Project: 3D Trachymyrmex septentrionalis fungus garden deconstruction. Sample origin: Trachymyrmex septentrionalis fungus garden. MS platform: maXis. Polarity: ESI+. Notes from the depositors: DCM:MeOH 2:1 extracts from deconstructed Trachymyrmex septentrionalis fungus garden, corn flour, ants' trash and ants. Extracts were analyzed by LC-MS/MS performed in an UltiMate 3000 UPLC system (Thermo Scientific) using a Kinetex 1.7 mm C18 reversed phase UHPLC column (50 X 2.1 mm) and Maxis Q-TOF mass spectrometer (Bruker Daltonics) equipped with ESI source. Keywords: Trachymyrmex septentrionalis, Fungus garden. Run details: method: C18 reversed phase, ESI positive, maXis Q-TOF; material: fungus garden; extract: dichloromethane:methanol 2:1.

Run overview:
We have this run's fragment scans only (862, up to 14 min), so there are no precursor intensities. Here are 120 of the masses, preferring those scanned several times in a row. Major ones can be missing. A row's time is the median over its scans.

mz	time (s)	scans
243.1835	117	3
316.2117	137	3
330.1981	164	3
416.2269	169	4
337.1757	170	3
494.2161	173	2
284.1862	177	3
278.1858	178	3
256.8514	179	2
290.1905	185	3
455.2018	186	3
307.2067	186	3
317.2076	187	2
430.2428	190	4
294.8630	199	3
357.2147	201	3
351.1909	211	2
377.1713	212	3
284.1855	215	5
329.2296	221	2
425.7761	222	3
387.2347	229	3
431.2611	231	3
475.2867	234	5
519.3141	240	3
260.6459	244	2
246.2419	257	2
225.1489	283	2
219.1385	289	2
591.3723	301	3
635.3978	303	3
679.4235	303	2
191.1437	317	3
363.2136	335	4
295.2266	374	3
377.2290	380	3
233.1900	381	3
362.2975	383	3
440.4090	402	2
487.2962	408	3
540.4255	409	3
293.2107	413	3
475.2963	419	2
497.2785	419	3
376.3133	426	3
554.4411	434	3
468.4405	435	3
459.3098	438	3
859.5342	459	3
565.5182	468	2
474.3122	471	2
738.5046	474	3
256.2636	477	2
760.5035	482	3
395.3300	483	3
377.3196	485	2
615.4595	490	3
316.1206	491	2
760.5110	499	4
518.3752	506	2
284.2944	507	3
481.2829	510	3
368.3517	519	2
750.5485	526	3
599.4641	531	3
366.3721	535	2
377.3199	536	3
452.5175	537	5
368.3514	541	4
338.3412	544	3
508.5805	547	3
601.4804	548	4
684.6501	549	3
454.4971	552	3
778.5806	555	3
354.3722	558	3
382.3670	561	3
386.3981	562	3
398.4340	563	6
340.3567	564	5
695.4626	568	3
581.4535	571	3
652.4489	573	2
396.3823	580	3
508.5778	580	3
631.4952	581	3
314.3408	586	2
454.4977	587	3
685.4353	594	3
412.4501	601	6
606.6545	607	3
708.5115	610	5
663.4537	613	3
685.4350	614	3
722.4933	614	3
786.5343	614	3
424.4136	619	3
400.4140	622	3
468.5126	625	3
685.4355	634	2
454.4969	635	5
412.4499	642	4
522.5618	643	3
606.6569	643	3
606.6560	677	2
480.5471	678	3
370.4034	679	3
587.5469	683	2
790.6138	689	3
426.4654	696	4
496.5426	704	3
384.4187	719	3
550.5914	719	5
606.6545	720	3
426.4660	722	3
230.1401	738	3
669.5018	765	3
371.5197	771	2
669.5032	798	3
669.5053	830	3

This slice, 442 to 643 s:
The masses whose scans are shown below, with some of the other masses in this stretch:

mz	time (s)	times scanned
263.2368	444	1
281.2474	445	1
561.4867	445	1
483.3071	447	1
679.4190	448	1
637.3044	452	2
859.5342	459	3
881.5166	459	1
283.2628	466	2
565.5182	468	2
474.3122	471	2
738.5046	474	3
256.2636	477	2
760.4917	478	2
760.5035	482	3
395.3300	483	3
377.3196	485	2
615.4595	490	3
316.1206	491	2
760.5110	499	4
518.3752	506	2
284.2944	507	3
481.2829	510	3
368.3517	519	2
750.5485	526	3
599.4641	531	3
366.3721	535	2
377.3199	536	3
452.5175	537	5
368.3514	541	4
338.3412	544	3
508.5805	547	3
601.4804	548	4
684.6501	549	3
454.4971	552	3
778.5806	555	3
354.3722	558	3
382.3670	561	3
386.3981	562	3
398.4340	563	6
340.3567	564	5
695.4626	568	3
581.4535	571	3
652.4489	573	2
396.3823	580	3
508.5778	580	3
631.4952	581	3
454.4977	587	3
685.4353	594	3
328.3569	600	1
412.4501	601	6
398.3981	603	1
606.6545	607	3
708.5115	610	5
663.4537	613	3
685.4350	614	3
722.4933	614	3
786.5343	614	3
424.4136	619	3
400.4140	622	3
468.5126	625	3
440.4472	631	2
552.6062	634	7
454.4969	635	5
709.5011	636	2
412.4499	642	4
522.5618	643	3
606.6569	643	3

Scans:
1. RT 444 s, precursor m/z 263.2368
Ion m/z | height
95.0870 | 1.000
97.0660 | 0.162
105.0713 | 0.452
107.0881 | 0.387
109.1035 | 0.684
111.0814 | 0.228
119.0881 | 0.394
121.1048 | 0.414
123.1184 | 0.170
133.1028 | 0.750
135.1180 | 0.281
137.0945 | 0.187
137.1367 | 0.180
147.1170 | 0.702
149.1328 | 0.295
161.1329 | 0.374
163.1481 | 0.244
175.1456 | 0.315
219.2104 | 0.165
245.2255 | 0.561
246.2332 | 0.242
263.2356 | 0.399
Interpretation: Ion formula C18H31O+; adduct and structure open. This scan alone may not settle the call.

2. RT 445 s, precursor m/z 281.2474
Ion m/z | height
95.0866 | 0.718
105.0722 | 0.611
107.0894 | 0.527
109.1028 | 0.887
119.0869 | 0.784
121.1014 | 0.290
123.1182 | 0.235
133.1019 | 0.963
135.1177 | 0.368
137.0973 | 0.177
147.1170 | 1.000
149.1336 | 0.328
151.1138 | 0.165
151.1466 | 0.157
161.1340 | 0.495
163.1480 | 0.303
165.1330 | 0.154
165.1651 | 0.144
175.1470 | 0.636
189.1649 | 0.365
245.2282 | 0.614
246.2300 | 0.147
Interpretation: Ion C18H33O2+, likely [M+H]+ of C18H32O2; structure open.
Fragment ions:
245.2282 C18H29+ (2 H2O lost)
165.1651 C12H21+
163.1480 C12H19+
149.1336 C11H17+
147.1170 C11H15+
137.0973 C9H13O+
135.1177 C10H15+
133.1019 C10H13+
123.1182 C9H15+
121.1014 C9H13+
119.0869 C9H11+
95.0866 C7H11+

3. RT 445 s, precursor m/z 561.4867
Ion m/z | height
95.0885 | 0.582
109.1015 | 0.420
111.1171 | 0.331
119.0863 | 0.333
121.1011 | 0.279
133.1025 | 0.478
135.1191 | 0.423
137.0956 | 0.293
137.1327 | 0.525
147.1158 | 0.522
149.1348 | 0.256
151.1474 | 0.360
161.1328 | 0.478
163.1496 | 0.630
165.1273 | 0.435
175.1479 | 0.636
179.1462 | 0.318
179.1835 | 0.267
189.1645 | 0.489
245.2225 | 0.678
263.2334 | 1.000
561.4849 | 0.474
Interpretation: Appears at about the same time as scan 2, and the two masses fit one molecule, C18H32O2, as [M+H]+ there and [2M+H]+ here. The ion is then C36H65O4+.

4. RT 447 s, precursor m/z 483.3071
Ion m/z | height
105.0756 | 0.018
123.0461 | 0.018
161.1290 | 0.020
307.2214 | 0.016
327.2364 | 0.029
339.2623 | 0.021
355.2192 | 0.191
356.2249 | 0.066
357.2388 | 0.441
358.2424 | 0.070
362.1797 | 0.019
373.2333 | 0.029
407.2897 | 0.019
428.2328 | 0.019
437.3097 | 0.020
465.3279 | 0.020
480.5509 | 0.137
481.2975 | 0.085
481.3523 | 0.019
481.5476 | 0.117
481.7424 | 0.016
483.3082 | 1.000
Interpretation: Best ion formula, uncertain: C28H44NaO5+. This scan alone may not settle the call.

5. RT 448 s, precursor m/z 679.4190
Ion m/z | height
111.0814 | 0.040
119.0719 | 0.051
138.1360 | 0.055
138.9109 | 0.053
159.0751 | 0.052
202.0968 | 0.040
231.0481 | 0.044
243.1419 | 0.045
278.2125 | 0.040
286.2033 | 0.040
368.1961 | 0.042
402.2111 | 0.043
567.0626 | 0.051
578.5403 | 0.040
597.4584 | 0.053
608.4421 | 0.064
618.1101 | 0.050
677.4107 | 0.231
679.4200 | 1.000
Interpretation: Best ion formula, uncertain: C39H60NaO8+. This scan alone may not settle the call.

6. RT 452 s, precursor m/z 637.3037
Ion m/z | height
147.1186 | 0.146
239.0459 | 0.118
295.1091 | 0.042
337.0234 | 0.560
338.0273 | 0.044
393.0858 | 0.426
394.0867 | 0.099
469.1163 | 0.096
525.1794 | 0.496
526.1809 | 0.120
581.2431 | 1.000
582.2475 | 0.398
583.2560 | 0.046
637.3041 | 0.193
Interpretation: Best ion formula, uncertain: C33H51O8P2+.
Fragment ions:
637.3041 precursor
581.2431 C29H43O8P2+ (C4H8 lost)
525.1794 C25H35O8P2+
469.1163 C21H27O8P2+
393.0858 C15H23O8P2+
239.0459 C4H17O7P2+
Possible structures for C33H50O8P2 [M+H]+ (probability):
CC(C)(C)c1ccc(OP2(=O)OCC3(CO2)COP(=O)(Oc2ccc(C(C)(C)C)cc2C(C)(C)C)OC3)c(C(C)(C)C)c1 (0.47)
not listed (0.53)

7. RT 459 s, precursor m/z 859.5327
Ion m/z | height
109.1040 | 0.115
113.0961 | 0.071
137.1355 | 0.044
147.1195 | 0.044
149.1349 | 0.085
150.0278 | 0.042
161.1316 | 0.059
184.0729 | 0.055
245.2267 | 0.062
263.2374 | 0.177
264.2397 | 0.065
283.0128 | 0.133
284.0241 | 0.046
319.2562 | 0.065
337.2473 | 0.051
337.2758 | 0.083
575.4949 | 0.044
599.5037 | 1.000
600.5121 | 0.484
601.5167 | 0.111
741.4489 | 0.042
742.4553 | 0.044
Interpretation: Tentatively the lipid PI 36:4 (C45H79O13P, [M+H]+).
Fragment ions:
600.5121 C39H68O4+•
599.5037 C39H67O4+
337.2758 C21H37O3+
263.2374 C18H31O+
245.2267 C18H29+
113.0961 C7H13O+

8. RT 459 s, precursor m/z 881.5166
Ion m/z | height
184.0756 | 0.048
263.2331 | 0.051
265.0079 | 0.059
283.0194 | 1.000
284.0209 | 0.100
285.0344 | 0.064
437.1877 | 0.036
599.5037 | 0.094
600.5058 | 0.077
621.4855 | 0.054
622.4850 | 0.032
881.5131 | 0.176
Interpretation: Appears at about the same time as scan 7, and together they fit one molecule, C45H79O13P, as [M+H]+ there and [M+Na]+ here. That would make the ion C45H79NaO13P+.
Fragment ions:
881.5131 precursor
283.0194 C6H13NaO9P+
265.0079 C6H11NaO8P+

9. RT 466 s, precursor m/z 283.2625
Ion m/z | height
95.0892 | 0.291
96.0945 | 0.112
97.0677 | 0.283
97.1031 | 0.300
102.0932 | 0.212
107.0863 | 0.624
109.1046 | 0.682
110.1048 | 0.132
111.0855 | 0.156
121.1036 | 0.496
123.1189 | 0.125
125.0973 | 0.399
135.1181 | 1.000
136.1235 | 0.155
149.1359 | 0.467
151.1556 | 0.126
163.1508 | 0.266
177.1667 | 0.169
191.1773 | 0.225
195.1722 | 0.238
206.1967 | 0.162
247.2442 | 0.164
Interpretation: Probably FA 18:1, C18H34O2, as [M+H]+. Much of the strong signal is not assigned to this ion.

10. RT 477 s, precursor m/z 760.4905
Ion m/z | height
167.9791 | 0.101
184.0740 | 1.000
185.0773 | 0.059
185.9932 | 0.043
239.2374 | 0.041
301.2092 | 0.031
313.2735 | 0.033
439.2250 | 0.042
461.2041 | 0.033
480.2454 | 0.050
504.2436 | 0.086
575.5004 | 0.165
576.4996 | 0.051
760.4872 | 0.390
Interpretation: Formula only (level 4): ion C43H71NO8P+; adduct uncertain.
Fragment ions:
760.4872 precursor
576.4996 C36H66NO4+
439.2250 C23H36O6P+
239.2374 C16H31O+
184.0740 C5H15NO4P+

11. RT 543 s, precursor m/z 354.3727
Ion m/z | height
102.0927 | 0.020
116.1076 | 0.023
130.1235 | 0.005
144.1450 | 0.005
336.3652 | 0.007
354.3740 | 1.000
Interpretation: Ion C23H48NO+, likely [M+H]+ of C23H47NO; structure open.
Fragment ions:
354.3740 precursor
336.3652 C23H46N+ (H2O lost)
130.1235 C7H16NO+
116.1076 C6H14NO+
102.0927 C5H12NO+
Possible structures for C23H47NO [M+H]+ (probability):
N,N-dimethylhenicosanamide, CCCCCCCCCCCCCCCCCCCCC(=O)N(C)C (0.45)
not listed (0.55)

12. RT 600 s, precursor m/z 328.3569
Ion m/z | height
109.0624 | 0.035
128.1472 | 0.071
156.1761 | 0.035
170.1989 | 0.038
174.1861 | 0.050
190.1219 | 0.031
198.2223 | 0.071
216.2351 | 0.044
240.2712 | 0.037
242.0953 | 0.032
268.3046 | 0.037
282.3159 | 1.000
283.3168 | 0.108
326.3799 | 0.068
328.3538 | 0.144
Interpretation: Ion C21H46NO+, likely [M+H]+ of C21H45NO; structure open. This scan alone may not settle the call.
Fragment ions:
282.3159 C19H40N+ (C2H6O lost)
198.2223 C13H28N+
174.1861 C10H24NO+

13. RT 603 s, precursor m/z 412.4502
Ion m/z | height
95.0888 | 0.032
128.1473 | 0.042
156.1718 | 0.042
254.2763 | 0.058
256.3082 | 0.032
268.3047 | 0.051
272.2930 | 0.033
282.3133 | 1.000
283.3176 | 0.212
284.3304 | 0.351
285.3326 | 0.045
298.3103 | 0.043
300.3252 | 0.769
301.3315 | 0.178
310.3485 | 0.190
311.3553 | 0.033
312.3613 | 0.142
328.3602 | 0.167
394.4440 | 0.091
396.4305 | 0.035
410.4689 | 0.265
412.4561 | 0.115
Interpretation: Best ion formula, uncertain: C27H58NO+. This scan alone may not settle the call.

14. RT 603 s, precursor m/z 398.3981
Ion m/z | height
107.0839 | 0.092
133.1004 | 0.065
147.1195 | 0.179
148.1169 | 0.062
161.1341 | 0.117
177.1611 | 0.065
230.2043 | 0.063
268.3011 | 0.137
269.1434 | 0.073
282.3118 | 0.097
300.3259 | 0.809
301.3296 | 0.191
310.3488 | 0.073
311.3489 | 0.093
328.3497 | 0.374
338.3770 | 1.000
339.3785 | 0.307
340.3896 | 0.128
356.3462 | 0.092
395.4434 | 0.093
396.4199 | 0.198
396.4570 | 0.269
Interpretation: Ion formula C25H52NO2+; adduct and structure open. This scan alone may not settle the call.

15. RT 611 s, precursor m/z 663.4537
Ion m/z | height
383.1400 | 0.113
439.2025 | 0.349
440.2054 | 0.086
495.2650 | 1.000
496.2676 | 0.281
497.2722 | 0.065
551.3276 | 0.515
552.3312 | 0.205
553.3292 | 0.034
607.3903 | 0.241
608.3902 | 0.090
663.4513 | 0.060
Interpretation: Putatively Tris(2,4-di-tert-butylphenyl)phosphate (C42H63O4P, [M+H]+): CC(C)(C)c1ccc(OP(=O)(Oc2ccc(C(C)(C)C)cc2C(C)(C)C)Oc2ccc(C(C)(C)C)cc2C(C)(C)C)c(C(C)(C)C)c1.
Fragment ions:
663.4513 precursor
607.3903 C38H56O4P+ (C4H8 lost)
551.3276 C34H48O4P+
495.2650 C30H40O4P+
439.2025 C26H32O4P+
383.1400 C22H24O4P+

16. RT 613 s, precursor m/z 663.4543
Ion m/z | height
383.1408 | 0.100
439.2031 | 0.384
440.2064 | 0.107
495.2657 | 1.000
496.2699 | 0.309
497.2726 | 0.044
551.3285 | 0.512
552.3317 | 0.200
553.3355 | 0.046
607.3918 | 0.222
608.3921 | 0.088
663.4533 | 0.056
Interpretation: [M+H]+ of Tris(2,4-di-tert-butylphenyl)phosphate (C42H63O4P); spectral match. CC(C)(C)c1ccc(OP(=O)(Oc2ccc(C(C)(C)C)cc2C(C)(C)C)Oc2ccc(C(C)(C)C)cc2C(C)(C)C)c(C(C)(C)C)c1.
Fragment ions:
663.4533 precursor
607.3918 C38H56O4P+ (C4H8 lost)
551.3285 C34H48O4P+
495.2657 C30H40O4P+
439.2031 C26H32O4P+
383.1408 C22H24O4P+

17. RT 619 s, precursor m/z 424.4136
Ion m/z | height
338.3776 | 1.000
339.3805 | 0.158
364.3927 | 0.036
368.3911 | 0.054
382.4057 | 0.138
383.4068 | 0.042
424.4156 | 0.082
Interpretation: Best ion formula, uncertain: C27H54NO2+.
Fragment ions:
424.4156 precursor
382.4057 C25H52NO+ (C2H2O lost)
368.3911 C24H50NO+ (C3H4O lost)
338.3776 C23H48N+ (C4H6O2 lost)

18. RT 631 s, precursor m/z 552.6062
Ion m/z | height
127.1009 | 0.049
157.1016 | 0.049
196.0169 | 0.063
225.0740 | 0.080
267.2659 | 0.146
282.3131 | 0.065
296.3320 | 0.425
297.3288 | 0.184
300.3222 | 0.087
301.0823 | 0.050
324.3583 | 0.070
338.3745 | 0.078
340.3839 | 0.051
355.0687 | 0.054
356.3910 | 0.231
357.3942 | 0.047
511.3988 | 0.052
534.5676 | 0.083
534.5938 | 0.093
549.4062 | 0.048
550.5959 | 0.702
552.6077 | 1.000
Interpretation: Best ion formula, uncertain: C37H78NO+. This scan alone may not settle the call.

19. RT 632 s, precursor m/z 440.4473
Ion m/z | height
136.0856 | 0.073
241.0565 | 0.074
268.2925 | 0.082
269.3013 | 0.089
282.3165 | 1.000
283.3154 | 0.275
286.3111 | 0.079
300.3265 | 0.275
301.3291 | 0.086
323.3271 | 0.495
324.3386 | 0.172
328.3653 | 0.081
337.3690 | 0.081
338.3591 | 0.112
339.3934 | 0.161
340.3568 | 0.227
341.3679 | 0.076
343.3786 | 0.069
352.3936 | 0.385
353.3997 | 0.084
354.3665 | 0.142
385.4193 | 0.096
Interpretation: Best ion formula, uncertain: C28H58NO2+. This scan alone may not settle the call.
Fragment ions:
352.3936 C24H50N+ (C4H8O2 lost)
340.3568 C22H46NO+
300.3265 C19H42NO+
286.3111 C18H40NO+
282.3165 C19H40N+

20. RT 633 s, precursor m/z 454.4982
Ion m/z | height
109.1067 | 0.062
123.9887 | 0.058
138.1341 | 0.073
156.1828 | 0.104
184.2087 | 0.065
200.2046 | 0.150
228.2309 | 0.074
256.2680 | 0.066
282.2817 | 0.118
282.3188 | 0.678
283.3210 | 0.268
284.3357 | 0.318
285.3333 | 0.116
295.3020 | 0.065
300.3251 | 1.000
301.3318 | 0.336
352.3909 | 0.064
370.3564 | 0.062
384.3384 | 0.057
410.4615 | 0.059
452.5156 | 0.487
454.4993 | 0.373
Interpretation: Best ion formula, uncertain: C30H64NO+. This scan alone may not settle the call.

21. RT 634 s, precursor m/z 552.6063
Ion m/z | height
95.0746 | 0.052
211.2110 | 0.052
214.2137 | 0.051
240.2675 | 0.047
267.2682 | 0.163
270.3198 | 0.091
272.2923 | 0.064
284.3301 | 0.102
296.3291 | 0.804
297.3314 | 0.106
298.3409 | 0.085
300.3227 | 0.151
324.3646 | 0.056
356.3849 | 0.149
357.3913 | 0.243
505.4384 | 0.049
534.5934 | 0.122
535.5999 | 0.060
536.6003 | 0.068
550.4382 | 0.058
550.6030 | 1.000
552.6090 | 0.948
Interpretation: Best ion formula, uncertain: C37H78NO+. This scan alone may not settle the call.

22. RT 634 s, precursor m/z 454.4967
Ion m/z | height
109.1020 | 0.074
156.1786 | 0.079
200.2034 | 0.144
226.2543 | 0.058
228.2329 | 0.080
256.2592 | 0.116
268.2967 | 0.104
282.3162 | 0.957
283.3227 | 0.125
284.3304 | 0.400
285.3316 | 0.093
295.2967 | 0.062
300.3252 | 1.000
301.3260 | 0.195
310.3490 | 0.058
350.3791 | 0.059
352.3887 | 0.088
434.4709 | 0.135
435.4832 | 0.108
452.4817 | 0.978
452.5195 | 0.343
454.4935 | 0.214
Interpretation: Best ion formula, uncertain: C30H64NO+.
Fragment ions:
310.3490 C21H44N+
300.3252 C19H42NO+
284.3304 C19H42N+
282.3162 C19H40N+
228.2329 C14H30NO+
226.2543 C15H32N+
109.1020 C8H13+

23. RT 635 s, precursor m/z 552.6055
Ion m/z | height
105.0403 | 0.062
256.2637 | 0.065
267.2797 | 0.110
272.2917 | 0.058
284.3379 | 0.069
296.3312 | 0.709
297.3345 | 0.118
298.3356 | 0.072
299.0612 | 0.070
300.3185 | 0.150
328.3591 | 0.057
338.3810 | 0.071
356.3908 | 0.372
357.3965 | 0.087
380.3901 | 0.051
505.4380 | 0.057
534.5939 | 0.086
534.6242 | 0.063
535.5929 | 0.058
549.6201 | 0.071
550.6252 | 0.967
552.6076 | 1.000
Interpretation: Best ion formula, uncertain: C37H78NO+.

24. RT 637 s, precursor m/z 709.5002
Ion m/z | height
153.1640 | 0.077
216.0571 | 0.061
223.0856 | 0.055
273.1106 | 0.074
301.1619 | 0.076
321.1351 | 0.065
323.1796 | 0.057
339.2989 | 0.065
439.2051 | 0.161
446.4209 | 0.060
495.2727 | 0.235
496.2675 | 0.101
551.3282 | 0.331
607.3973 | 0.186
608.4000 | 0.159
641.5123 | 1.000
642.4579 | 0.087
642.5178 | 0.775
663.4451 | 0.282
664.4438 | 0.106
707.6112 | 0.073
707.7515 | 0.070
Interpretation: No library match. Formula: undetermined. Neutral losses: C2H7N to 664.4438. Low-mass fragments fit 153.1640 C11H21+.

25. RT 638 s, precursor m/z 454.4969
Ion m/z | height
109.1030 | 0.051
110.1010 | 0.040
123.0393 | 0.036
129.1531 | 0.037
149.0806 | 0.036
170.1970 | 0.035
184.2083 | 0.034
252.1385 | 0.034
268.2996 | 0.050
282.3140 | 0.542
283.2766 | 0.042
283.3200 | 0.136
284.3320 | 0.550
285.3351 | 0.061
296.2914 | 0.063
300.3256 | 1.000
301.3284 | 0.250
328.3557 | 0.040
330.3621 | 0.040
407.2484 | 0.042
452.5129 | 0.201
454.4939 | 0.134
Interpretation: Best ion formula, uncertain: C30H64NO+. This scan alone may not settle the call.
Fragment ions:
300.3256 C19H42NO+
284.3320 C19H42N+
268.2996 C18H38N+

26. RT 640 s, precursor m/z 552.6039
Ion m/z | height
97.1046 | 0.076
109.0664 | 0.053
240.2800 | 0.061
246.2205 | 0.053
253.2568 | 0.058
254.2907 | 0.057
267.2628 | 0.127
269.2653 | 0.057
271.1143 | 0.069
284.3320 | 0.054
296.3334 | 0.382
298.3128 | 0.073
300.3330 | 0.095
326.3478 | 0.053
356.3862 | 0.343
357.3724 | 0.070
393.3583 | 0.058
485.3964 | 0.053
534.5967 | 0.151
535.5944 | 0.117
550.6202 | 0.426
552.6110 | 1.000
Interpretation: Best ion formula, uncertain: C37H78NO+. This scan alone may not settle the call.

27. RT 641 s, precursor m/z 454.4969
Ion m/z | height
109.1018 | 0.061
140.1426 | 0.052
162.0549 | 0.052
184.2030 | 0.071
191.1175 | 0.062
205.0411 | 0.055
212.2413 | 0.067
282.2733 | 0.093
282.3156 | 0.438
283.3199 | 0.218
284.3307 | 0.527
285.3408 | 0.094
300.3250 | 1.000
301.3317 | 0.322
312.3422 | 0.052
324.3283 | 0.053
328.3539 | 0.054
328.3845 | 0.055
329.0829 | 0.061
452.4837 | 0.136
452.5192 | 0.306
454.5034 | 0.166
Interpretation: Best ion formula, uncertain: C30H64NO+. This scan alone may not settle the call.

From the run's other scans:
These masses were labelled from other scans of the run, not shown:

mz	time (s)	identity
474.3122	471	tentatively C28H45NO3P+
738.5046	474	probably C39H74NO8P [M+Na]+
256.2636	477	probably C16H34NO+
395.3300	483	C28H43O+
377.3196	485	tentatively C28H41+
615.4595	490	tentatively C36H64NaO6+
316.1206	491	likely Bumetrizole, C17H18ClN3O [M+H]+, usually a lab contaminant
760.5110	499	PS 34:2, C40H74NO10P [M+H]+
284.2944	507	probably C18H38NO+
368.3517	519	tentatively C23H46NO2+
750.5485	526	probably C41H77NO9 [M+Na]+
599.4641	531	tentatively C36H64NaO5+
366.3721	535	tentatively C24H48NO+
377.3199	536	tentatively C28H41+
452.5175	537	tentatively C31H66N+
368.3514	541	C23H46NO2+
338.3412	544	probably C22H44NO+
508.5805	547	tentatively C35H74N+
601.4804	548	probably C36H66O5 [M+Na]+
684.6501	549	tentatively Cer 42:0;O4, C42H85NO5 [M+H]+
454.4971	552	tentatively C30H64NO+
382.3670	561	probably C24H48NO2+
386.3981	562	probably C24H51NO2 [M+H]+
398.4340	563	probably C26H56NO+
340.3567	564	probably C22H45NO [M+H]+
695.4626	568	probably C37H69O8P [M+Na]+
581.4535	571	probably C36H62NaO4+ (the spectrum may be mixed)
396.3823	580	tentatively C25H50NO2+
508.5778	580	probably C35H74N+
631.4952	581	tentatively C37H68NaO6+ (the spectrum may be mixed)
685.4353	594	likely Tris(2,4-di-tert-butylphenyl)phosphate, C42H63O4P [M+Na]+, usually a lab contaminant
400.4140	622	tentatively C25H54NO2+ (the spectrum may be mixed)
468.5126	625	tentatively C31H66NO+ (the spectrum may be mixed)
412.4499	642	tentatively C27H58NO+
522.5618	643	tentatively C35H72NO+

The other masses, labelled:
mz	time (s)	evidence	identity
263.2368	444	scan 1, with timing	probably [M+H-H2O]+ of the molecule that gives 281.2474 (C18H32O2)
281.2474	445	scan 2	probably C18H32O2 [M+H]+
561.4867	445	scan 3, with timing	probably [2M+H]+ of the molecule that gives 281.2474 (C18H32O2)
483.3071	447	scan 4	tentatively C28H44NaO5+
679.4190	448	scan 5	tentatively C39H60NaO8+
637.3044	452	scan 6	tentatively C33H51O8P2+
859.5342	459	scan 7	tentatively PI 36:4, C45H79O13P [M+H]+
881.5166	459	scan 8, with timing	probably [M+Na]+ of the molecule that gives 859.5342 (tentatively PI 36:4)
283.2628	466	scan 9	likely FA 18:1, C18H34O2 [M+H]+ (the spectrum may be mixed)
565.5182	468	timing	probably [2M+H]+ of the molecule that gives 283.2628 (likely FA 18:1)
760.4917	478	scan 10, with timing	C43H71NO8P+, though it may just be [M+2Na-H]+ of the molecule that gives 738.5046 (C39H74NO8P)
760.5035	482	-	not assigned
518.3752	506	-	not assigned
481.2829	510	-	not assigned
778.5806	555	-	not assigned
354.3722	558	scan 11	probably C23H47NO [M+H]+
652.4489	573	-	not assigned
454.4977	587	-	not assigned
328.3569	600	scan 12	probably C21H45NO [M+H]+
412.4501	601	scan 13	tentatively C27H58NO+
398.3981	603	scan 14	probably C25H52NO2+
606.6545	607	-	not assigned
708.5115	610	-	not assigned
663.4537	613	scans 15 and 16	putatively Tris(2,4-di-tert-butylphenyl)phosphate, C42H63O4P [M+H]+, usually a lab contaminant
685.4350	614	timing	probably [M+Na]+ of the molecule that gives 663.4537 (putatively Tris(2,4-di-tert-butylphenyl)phosphate), usually a lab contaminant
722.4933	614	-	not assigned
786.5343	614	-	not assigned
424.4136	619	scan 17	tentatively C27H54NO2+
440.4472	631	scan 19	tentatively C28H58NO2+
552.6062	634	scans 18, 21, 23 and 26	tentatively C37H78NO+
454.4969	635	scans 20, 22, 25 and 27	tentatively C30H64NO+
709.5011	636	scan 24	not assigned
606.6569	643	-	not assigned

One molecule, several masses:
- At 445 s, 3 masses probably come from one molecule, C18H32O2: 281.2474 [M+H]+, 263.2368 [M+H-H2O]+ and 561.4867 [2M+H]+.
- At 459 s, 2 masses probably come from one molecule, tentatively PI 36:4 (C45H79O13P): 859.5342 [M+H]+ and 881.5166 [M+Na]+.
- At 466 s, 2 masses probably come from one molecule, likely FA 18:1 (C18H34O2): 283.2628 [M+H]+ and 565.5182 [2M+H]+.
- At 613 s, 2 masses probably come from one molecule, putatively Tris(2,4-di-tert-butylphenyl)phosphate (C42H63O4P), usually a lab contaminant: 663.4537 [M+H]+ and 685.4350 [M+Na]+.